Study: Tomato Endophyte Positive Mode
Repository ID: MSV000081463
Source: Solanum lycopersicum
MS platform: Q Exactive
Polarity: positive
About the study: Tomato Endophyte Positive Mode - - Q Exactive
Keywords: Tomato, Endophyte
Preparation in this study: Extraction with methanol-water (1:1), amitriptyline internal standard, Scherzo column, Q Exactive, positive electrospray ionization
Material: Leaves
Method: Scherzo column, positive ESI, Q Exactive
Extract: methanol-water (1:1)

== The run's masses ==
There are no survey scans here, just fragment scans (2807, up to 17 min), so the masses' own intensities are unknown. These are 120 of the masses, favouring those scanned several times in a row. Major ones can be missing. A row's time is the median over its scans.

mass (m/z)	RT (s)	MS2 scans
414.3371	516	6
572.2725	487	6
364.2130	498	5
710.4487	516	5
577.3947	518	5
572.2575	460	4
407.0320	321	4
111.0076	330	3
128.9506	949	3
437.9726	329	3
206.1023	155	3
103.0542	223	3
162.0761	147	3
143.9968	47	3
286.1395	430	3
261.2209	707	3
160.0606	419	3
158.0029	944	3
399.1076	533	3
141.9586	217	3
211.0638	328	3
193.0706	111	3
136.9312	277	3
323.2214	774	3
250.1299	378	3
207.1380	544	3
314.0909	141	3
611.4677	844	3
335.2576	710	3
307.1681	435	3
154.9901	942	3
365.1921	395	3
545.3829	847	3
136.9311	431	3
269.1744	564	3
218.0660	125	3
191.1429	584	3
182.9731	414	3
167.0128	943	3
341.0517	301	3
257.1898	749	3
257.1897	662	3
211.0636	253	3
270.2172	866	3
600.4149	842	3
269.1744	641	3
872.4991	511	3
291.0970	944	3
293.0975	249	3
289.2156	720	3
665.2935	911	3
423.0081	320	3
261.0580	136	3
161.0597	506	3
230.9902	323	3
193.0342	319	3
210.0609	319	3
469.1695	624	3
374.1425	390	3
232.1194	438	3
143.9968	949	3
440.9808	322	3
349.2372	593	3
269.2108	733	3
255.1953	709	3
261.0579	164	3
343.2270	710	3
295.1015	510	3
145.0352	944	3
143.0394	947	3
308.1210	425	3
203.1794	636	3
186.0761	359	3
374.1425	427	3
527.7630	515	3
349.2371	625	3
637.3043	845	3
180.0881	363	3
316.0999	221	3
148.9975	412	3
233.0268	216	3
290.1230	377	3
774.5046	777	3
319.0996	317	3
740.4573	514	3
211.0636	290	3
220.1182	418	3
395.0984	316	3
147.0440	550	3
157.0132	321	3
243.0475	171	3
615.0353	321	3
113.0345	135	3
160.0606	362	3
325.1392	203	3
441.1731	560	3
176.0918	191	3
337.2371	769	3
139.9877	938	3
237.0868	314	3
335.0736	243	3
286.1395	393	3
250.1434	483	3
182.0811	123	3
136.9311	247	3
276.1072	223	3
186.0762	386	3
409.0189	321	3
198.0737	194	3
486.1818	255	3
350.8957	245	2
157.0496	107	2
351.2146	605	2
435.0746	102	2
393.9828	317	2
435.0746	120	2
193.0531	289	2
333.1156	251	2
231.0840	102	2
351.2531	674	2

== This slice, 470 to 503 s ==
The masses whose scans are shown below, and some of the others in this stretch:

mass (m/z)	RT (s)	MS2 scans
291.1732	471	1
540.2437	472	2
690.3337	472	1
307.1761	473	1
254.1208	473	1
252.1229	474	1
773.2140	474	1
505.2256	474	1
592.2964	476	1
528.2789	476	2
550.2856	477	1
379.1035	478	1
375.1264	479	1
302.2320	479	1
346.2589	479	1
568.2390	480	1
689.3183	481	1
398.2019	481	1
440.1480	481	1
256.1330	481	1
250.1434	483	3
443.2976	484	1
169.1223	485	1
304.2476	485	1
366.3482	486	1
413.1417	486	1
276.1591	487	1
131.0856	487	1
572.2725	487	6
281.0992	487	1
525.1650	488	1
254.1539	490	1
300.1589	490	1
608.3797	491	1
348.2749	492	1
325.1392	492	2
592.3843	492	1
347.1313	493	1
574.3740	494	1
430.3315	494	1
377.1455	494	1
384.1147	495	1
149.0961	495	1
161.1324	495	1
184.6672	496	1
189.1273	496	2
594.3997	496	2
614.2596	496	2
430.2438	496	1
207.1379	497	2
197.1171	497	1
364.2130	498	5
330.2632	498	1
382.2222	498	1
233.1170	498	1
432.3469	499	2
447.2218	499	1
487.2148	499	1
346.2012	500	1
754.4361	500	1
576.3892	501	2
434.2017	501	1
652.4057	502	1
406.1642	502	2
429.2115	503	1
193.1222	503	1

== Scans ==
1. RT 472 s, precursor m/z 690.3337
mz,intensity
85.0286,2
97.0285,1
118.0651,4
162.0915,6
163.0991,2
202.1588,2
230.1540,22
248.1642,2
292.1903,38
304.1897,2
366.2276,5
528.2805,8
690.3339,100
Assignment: Mass differences fit C6H10O5 to 528.2805, C12H20O10 to 366.2276. Tentative formulas, best first: C32H52NO15+ 0.75. Assuming C32H52NO15+: assigned product ions: 528.2805 C26H42NO10+, 366.2276 C20H32NO5+, 304.1897 C18H26NO3+, 292.1903 C17H26NO3+, 248.1642 C15H22NO2+, 230.1540 C15H20NO+, 202.1588 C14H20N+, 162.0915 C10H12NO+, 85.0286 C4H5O2+. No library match.

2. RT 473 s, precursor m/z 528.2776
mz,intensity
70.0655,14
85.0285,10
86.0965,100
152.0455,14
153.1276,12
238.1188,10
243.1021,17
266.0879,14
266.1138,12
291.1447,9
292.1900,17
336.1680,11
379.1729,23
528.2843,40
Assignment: Best ion formula, uncertain: C26H42NO10+. This scan alone may not settle the call.
Peak formulas, by exact mass: 528.2843: C26H42NO10+ (precursor) | 292.1900: C17H26NO3+ | 291.1447: C13H23O7+ | 266.1138: C14H18O5+• | 266.0879: C9H16NO8+ | 243.1021: C15H15O3+ | 153.1276: C10H17O+ | 86.0965: C5H12N+ | 85.0285: C4H5O2+ | 70.0655: C4H8N+

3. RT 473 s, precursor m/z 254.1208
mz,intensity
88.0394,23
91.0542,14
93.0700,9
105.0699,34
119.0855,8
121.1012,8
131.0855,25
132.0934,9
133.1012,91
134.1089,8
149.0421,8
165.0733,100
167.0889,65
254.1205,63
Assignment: The ion is C13H20NO2S+. Likely class: Carboxylic acids and derivatives.
Peak formulas, by exact mass: 254.1205: C13H20NO2S+ (precursor) | 167.0889: C10H15S+ (C3H5NO2 lost) | 165.0733: C10H13S+ (C3H7NO2 lost) | 149.0421: C9H9S+ | 133.1012: C10H13+ | 131.0855: C10H11+ | 121.1012: C9H13+ | 119.0855: C9H11+ | 105.0699: C8H9+ | 93.0700: C7H9+ | 91.0542: C7H7+ | 88.0394: C3H6NO2+

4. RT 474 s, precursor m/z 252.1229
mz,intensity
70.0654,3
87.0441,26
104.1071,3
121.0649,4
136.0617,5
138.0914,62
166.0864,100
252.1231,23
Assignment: The ion is C13H18NO4+.
Peak formulas, by exact mass: 252.1231: C13H18NO4+ (precursor) | 166.0864: C9H12NO2+ (C4H6O2 lost) | 138.0914: C8H12NO+ | 121.0649: C8H9O+ | 87.0441: C4H7O2+

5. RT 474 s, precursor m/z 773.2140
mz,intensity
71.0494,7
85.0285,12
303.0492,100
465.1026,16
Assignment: Likely formula C33H40O21 ([M+H]+, ion C33H41O21+). Likely class: Flavonoids.
Peak formulas, by exact mass: 465.1026: C21H21O12+ | 303.0492: C15H11O7+ | 85.0285: C4H5O2+ | 71.0494: C4H7O+
Candidates for C33H40O21 [M+H]+, with the chance of each: CC1OC(OC2C(Oc3c(-c4ccc(O)c(O)c4)oc4cc(OC5OC(CO)C(O)C(O)C5O)cc(O)c4c3=O)OC(CO)C(O)C2O)C(O)C(O)C1O (8%) | CC1OC(OCC2OC(Oc3c(-c4ccc(O)cc4)oc4cc(O)c(OC5OC(CO)C(O)C(O)C5O)c(O)c4c3=O)C(O)C(O)C2O)C(O)C(O)C1O (4%) | CC1OC(OCC2OC(Oc3cc(O)c4c(=O)c(OC5OC(CO)C(O)C(O)C5O)c(-c5ccc(O)c(O)c5)oc4c3)C(O)C(O)C2O)C(O)C(O)C1O (3%) | something else (85%)

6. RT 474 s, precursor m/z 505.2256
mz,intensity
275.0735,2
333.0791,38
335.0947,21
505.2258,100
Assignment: Likely formula C21H38O12 ([M+Na]+, ion C21H38NaO12+).
Peak formulas, by exact mass: 505.2258: C21H38NaO12+ (precursor) | 335.0947: C11H20NaO10+ | 333.0791: C11H18NaO10+ | 275.0735: C9H16NaO8+

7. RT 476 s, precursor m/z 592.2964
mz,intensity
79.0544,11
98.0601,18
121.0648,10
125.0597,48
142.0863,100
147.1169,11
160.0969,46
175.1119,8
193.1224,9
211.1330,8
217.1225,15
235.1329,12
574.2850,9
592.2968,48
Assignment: Best ion formula, uncertain: C27H46NO13+.
Peak formulas, by exact mass: 592.2968: C27H46NO13+ (precursor) | 574.2850: C27H44NO12+ (H2O lost) | 235.1329: C14H19O3+ | 217.1225: C14H17O2+ | 211.1330: C12H19O3+ | 193.1224: C12H17O2+ | 175.1119: C12H15O+ | 160.0969: C7H14NO3+ | 147.1169: C11H15+ | 142.0863: C7H12NO2+ | 125.0597: C7H9O2+ | 121.0648: C8H9O+ | 98.0601: C5H8NO+ | 79.0544: C6H7+

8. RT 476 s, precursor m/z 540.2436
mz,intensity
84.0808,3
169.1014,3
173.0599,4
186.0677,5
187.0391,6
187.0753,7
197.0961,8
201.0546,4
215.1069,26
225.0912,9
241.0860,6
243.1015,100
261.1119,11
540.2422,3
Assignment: Likely formula C26H34O11 ([M+NH4]+, ion C26H38NO11+).
Peak formulas, by exact mass: 540.2422: C26H38NO11+ (precursor) | 261.1119: C15H17O4+ | 243.1015: C15H15O3+ | 241.0860: C15H13O3+ | 225.0912: C15H13O2+ | 215.1069: C14H15O2+ | 201.0546: C12H9O3+ | 197.0961: C14H13O+ | 187.0753: C12H11O2+ | 187.0391: C11H7O3+

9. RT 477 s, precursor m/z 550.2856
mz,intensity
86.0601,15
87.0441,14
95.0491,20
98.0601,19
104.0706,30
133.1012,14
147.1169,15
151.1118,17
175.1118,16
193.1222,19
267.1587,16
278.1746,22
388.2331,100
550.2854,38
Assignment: The ion is C25H44NO12+.
Peak formulas, by exact mass: 550.2854: C25H44NO12+ (precursor) | 388.2331: C19H34NO7+ | 278.1746: C16H24NO3+ | 267.1587: C15H23O4+ | 193.1222: C12H17O2+ | 175.1118: C12H15O+ | 151.1118: C10H15O+ | 147.1169: C11H15+ | 133.1012: C10H13+ | 104.0706: C4H10NO2+ | 98.0601: C5H8NO+ | 95.0491: C6H7O+ | 87.0441: C4H7O2+ | 86.0601: C4H8NO+

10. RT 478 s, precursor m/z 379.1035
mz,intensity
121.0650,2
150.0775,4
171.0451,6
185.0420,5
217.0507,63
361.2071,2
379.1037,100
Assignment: Likely formula C13H24O9S ([M+Na]+, ion C13H24NaO9S+).
Peak formulas, by exact mass: 379.1037: C13H24NaO9S+ (precursor) | 217.0507: C7H14NaO4S+ | 171.0451: C6H12NaO2S+

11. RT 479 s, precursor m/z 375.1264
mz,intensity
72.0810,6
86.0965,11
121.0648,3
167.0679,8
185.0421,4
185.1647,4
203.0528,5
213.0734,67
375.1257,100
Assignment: Mass differences fit C6H10O5 to 213.0734. Small ions: 86.0965 C5H12N+, 72.0810 C4H10N+. Possible markers: 86.0965 (leucine or isoleucine immonium). No formula scored well. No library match.

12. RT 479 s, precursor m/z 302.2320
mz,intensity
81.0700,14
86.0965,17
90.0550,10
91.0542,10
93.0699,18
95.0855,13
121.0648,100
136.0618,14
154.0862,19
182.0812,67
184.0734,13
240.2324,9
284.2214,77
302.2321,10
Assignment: Best ion formula, uncertain: C16H32NO4+.
Peak formulas, by exact mass: 302.2321: C16H32NO4+ (precursor) | 284.2214: C16H30NO3+ (H2O lost) | 240.2324: C15H30NO+ (CH2O3 lost) | 154.0862: C8H12NO2+ | 121.0648: C8H9O+ | 95.0855: C7H11+ | 93.0699: C7H9+ | 91.0542: C7H7+ | 90.0550: C3H8NO2+ | 86.0965: C5H12N+ | 81.0700: C6H9+

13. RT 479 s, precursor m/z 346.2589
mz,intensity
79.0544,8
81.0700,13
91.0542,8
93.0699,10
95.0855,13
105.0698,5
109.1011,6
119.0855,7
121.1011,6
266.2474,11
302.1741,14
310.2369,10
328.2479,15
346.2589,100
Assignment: Likely formula C18H35NO5 ([M+H]+, ion C18H36NO5+).
Peak formulas, by exact mass: 346.2589: C18H36NO5+ (precursor) | 328.2479: C18H34NO4+ (H2O lost) | 310.2369: C18H32NO3+ (2 H2O lost) | 266.2474: C17H32NO+ (CH4O4 lost) | 121.1011: C9H13+ | 119.0855: C9H11+ | 109.1011: C8H13+ | 105.0698: C8H9+ | 95.0855: C7H11+ | 93.0699: C7H9+ | 91.0542: C7H7+ | 81.0700: C6H9+ | 79.0544: C6H7+
Candidates for C18H35NO5 [M+H]+, with the chance of each: CC1NC(CCC(O)CCCCCCC(O)CC(=O)O)CCC1O (14%) | something else (86%)

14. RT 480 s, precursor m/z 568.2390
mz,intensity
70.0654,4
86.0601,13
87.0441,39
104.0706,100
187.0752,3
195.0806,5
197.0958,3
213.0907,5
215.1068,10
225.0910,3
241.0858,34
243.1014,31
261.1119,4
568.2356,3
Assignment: Best ion formula, uncertain: C27H38NO12+.
Peak formulas, by exact mass: 568.2356: C27H38NO12+ (precursor) | 261.1119: C15H17O4+ | 243.1014: C15H15O3+ | 241.0858: C15H13O3+ | 215.1068: C14H15O2+ | 213.0907: C14H13O2+ | 195.0806: C14H11O+ | 104.0706: C4H10NO2+ | 87.0441: C4H7O2+ | 86.0601: C4H8NO+

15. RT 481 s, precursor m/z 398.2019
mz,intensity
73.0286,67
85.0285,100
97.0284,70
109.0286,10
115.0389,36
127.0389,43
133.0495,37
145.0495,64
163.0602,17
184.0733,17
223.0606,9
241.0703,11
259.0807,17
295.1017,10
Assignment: The ion is C16H32NO10+. Likely class: Fatty Acyls.
Peak formulas, by exact mass: 295.1017: C11H19O9+ | 163.0602: C6H11O5+ | 145.0495: C6H9O4+ | 133.0495: C5H9O4+ | 127.0389: C6H7O3+ | 115.0389: C5H7O3+ | 109.0286: C6H5O2+ | 97.0284: C5H5O2+ | 85.0285: C4H5O2+ | 73.0286: C3H5O2+

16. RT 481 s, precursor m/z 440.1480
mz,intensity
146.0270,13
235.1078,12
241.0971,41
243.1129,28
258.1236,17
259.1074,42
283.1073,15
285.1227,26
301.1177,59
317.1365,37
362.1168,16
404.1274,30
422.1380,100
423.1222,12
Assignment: Likely formula C19H25N3O7S ([M+H]+, ion C19H26N3O7S+).
Peak formulas, by exact mass: 423.1222: C19H23N2O7S+ (NH3 lost) | 422.1380: C19H24N3O6S+ (H2O lost) | 404.1274: C19H22N3O5S+ (2 H2O lost) | 362.1168: C17H20N3O4S+ (C2H6O3 lost) | 317.1365: C16H19N3O4+• | 301.1177: C16H17N2O4+ | 285.1227: C16H17N2O3+ | 283.1073: C16H15N2O3+ | 259.1074: C14H15N2O3+ | 258.1236: C14H16N3O2+ | 243.1129: C14H15N2O2+ | 241.0971: C14H13N2O2+ | 235.1078: C12H15N2O3+ | 146.0270: C5H8NO2S+

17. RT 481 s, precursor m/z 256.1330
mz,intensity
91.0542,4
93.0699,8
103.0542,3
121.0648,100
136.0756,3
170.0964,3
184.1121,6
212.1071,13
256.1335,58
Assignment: [M+H]+ of C16H17NO2; best candidate, uncertain: N-[2-(4-hydroxyphenyl)ethyl]-2-phenylacetamide, O=C(Cc1ccccc1)NCCc1ccc(O)cc1.
Peak formulas, by exact mass: 256.1335: C16H18NO2+ (precursor) | 212.1071: C14H14NO+ (C2H4O lost) | 184.1121: C13H14N+ (C3H4O2 lost) | 121.0648: C8H9O+ | 93.0699: C7H9+
Candidates for C16H17NO2 [M+H]+, with the chance of each: N-[2-(4-hydroxyphenyl)ethyl]-2-phenylacetamide, O=C(Cc1ccccc1)NCCc1ccc(O)cc1 (64%) | something else (36%)

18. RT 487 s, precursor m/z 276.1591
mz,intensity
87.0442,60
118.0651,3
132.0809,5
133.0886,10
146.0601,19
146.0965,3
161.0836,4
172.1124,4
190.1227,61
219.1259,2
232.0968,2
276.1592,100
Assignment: The ion is C16H22NO3+.
Peak formulas, by exact mass: 276.1592: C16H22NO3+ (precursor) | 190.1227: C12H16NO+ (C4H6O2 lost) | 172.1124: C12H14N+ | 146.0965: C10H12N+ | 146.0601: C9H8NO+ | 132.0809: C9H10N+ | 118.0651: C8H8N+ | 87.0442: C4H7O2+

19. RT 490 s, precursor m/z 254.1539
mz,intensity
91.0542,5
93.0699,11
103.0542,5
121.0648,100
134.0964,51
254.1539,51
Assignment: The ion is C17H20NO+.
Peak formulas, by exact mass: 254.1539: C17H20NO+ (precursor) | 134.0964: C9H12N+ | 121.0648: C8H9O+ | 103.0542: C8H7+ | 93.0699: C7H9+ | 91.0542: C7H7+

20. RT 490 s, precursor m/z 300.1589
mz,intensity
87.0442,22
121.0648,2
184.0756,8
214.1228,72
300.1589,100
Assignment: The ion is C18H22NO3+.
Peak formulas, by exact mass: 300.1589: C18H22NO3+ (precursor) | 214.1228: C14H16NO+ (C4H6O2 lost) | 184.0756: C12H10NO+ | 87.0442: C4H7O2+

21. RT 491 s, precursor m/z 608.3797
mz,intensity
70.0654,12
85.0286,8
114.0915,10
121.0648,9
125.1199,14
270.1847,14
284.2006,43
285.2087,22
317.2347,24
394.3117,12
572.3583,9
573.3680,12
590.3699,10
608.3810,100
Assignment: Best ion formula, uncertain: C33H54NO9+. This scan alone may not settle the call.
Peak formulas, by exact mass: 608.3810: C33H54NO9+ (precursor) | 590.3699: C33H52NO8+ (H2O lost) | 573.3680: C33H51NO7+• | 572.3583: C33H50NO7+ (2 H2O lost) | 394.3117: C27H40NO+ | 317.2347: C20H31NO2+• | 285.2087: C19H27NO+• | 284.2006: C19H26NO+ | 270.1847: C18H24NO+ | 121.0648: C8H9O+ | 114.0915: C6H12NO+ | 85.0286: C4H5O2+ | 70.0654: C4H8N+

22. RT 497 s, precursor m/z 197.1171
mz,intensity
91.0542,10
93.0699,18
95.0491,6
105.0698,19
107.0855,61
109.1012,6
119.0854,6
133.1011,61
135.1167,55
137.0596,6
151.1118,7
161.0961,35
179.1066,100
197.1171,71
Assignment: Level 2: Loliolide | C11H16O3 | [M+H]+ | CC1(C)CC(O)CC2(C)OC(=O)C=C12.
Peak formulas, by exact mass: 197.1171: C11H17O3+ (precursor) | 179.1066: C11H15O2+ (H2O lost) | 161.0961: C11H13O+ (2 H2O lost) | 151.1118: C10H15O+ (CH2O2 lost) | 137.0596: C8H9O2+ (C3H8O lost) | 135.1167: C10H15+ (CH2O3 lost) | 133.1011: C10H13+ (CH2O2 + H2O lost) | 119.0854: C9H11+ (C2H6O3 lost) | 109.1012: C8H13+ (C3H4O3 lost) | 107.0855: C8H11+ (C3H6O3 lost) | 105.0698: C8H9+ (C3H8O3 lost) | 95.0491: C6H7O+ | 93.0699: C7H9+ | 91.0542: C7H7+

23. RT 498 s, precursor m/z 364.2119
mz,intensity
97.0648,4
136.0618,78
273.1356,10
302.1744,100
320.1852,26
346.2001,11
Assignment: The ion is C20H30NO5+.
Peak formulas, by exact mass: 346.2001: C20H28NO4+ (H2O lost) | 320.1852: C18H26NO4+ (C2H4O lost) | 302.1744: C18H24NO3+ (C2H6O2 lost) | 273.1356: C16H19NO3+•

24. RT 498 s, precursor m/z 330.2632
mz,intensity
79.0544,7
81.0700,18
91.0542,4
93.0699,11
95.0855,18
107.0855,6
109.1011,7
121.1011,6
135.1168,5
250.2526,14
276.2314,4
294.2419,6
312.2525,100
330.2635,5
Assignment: Likely formula C18H35NO4 ([M+H]+, ion C18H36NO4+).
Peak formulas, by exact mass: 330.2635: C18H36NO4+ (precursor) | 312.2525: C18H34NO3+ (H2O lost) | 294.2419: C18H32NO2+ (2 H2O lost) | 276.2314: C18H30NO+ (3 H2O lost) | 250.2526: C17H32N+ (CH4O4 lost) | 135.1168: C10H15+ | 121.1011: C9H13+ | 109.1011: C8H13+ | 107.0855: C8H11+ | 95.0855: C7H11+ | 93.0699: C7H9+ | 91.0542: C7H7+ | 81.0700: C6H9+ | 79.0544: C6H7+
Candidates for C18H35NO4 [M+H]+, with the chance of each: CC(O)C1CCC(CCCCCCCCCC(O)CC(=O)O)N1 (8%) | CC1NC(CCCCCCCCCC(O)CC(=O)O)CCC1O (6%) | something else (86%)

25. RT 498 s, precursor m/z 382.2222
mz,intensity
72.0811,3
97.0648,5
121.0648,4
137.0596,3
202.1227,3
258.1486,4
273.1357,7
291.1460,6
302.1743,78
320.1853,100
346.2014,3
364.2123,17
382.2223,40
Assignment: The ion is C20H32NO6+.
Peak formulas, by exact mass: 382.2223: C20H32NO6+ (precursor) | 364.2123: C20H30NO5+ (H2O lost) | 320.1853: C18H26NO4+ (C2H6O2 lost) | 302.1743: C18H24NO3+ | 97.0648: C6H9O+

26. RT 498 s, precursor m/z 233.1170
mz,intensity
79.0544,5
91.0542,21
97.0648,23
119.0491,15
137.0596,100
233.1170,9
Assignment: The ion is C14H17O3+.
Peak formulas, by exact mass: 233.1170: C14H17O3+ (precursor) | 137.0596: C8H9O2+ (C6H8O lost) | 119.0491: C8H7O+ | 97.0648: C6H9O+ | 91.0542: C7H7+ | 79.0544: C6H7+

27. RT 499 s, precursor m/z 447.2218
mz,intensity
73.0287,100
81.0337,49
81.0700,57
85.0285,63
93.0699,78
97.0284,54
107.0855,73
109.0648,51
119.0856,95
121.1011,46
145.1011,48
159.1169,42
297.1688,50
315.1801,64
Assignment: The ion is C21H35O10+.
Peak formulas, by exact mass: 315.1801: C16H27O6+ | 297.1688: C16H25O5+ | 159.1169: C12H15+ | 145.1011: C11H13+ | 121.1011: C9H13+ | 119.0856: C9H11+ | 109.0648: C7H9O+ | 107.0855: C8H11+ | 97.0284: C5H5O2+ | 93.0699: C7H9+ | 85.0285: C4H5O2+ | 81.0700: C6H9+ | 81.0337: C5H5O+ | 73.0287: C3H5O2+

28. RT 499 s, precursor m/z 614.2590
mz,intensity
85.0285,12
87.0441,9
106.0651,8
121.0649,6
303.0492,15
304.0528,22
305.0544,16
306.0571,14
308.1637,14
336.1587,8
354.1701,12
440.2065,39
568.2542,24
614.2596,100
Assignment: Best ion formula, uncertain: C32H40NO11+.
Peak formulas, by exact mass: 614.2596: C32H40NO11+ (precursor) | 568.2542: C31H38NO9+ (CH2O2 lost) | 440.2065: C25H30NO6+ | 354.1701: C21H24NO4+ | 336.1587: C21H22NO3+ | 308.1637: C20H22NO2+ | 306.0571: C11H14O10+• | 303.0492: C15H11O7+ | 121.0649: C8H9O+ | 106.0651: C7H8N+ | 87.0441: C4H7O2+ | 85.0285: C4H5O2+

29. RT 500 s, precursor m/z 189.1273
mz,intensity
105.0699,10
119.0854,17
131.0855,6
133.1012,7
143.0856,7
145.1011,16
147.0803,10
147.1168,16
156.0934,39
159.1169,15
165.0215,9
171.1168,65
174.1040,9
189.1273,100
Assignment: The ion is C13H17O+.
Peak formulas, by exact mass: 189.1273: C13H17O+ (precursor) | 174.1040: C12H14O+• | 171.1168: C13H15+ (H2O lost) | 159.1169: C12H15+ (CH2O lost) | 156.0934: C12H12+• | 147.1168: C11H15+ (C2H2O lost) | 147.0803: C10H11O+ (C3H6 lost) | 145.1011: C11H13+ (C2H4O lost) | 143.0856: C11H11+ (C2H6O lost) | 133.1012: C10H13+ (C3H4O lost) | 131.0855: C10H11+ (C3H6O lost) | 119.0854: C9H11+ (C4H6O lost) | 105.0699: C8H9+ (C5H8O lost)

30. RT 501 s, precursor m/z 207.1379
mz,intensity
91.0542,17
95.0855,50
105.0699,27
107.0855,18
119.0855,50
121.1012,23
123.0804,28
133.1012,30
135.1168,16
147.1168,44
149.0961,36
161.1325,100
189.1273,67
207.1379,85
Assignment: The ion is C13H19O2+.
Peak formulas, by exact mass: 207.1379: C13H19O2+ (precursor) | 189.1273: C13H17O+ (H2O lost) | 161.1325: C12H17+ (CH2O2 lost) | 149.0961: C10H13O+ (C3H6O lost) | 147.1168: C11H15+ (C2H4O2 lost) | 135.1168: C10H15+ (C3H4O2 lost) | 133.1012: C10H13+ (C3H6O2 lost) | 123.0804: C8H11O+ (C5H8O lost) | 121.1012: C9H13+ (C4H6O2 lost) | 119.0855: C9H11+ (C4H8O2 lost) | 107.0855: C8H11+ | 105.0699: C8H9+ | 95.0855: C7H11+ | 91.0542: C7H7+

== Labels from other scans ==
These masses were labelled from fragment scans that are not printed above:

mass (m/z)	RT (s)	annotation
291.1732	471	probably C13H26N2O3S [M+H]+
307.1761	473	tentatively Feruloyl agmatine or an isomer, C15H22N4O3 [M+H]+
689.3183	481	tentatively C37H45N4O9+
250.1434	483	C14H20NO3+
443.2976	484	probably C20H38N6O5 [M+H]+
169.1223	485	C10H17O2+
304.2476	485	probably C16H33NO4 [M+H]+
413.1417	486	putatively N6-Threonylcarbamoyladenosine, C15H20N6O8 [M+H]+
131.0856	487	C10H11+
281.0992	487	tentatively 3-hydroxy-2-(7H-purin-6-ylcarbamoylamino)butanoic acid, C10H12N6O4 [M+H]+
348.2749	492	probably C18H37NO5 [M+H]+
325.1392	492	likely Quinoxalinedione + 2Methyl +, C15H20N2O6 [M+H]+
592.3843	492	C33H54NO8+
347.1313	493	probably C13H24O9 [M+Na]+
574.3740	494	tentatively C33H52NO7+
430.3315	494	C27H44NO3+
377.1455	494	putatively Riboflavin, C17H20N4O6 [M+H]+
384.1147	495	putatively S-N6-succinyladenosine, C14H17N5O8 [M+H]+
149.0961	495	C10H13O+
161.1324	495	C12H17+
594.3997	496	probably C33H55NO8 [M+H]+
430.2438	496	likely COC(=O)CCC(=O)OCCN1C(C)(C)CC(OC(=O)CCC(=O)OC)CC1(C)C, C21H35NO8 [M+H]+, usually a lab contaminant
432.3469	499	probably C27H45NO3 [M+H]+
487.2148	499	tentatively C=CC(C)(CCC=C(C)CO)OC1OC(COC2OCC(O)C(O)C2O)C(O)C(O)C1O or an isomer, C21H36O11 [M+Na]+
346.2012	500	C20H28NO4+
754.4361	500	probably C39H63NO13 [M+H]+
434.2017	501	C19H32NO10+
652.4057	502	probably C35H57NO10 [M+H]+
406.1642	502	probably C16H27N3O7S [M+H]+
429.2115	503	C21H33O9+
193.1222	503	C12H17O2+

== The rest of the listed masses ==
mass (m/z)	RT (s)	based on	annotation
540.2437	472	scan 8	probably C26H34O11 [M+NH4]+
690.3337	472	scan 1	unlabelled
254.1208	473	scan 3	C13H20NO2S+
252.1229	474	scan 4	C13H18NO4+
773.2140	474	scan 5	probably C33H40O21 [M+H]+
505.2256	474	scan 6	probably C21H38O12 [M+Na]+
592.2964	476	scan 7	tentatively C27H46NO13+
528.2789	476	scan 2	tentatively C26H42NO10+
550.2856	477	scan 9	C25H44NO12+
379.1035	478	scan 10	probably C13H24O9S [M+Na]+
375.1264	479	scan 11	unlabelled
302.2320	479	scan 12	tentatively C16H32NO4+
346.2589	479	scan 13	probably C18H35NO5 [M+H]+
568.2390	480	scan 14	tentatively C27H38NO12+
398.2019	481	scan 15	C16H32NO10+
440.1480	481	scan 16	probably C19H25N3O7S [M+H]+
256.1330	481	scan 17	tentatively N-[2-(4-hydroxyphenyl)ethyl]-2-phenylacetamide, C16H17NO2 [M+H]+
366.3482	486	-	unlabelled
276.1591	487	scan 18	C16H22NO3+
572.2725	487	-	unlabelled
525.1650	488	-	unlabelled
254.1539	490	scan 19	C17H20NO+
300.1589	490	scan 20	C18H22NO3+
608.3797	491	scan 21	tentatively C33H54NO9+
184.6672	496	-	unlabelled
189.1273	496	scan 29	C13H17O+
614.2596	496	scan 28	tentatively C32H40NO11+
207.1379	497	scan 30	C13H19O2+
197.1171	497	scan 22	putatively Loliolide, C11H16O3 [M+H]+
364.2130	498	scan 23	C20H30NO5+
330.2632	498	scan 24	probably C18H35NO4 [M+H]+
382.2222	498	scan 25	C20H32NO6+
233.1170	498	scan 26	C14H17O3+
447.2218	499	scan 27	C21H35O10+
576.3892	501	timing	probably [M+H-H2O]+ of the molecule that gives 594.3997 (C33H55NO8)

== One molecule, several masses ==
- At 496 s, 2 masses probably come from one molecule, C33H55NO8: 594.3997 [M+H]+ and 576.3892 [M+H-H2O]+.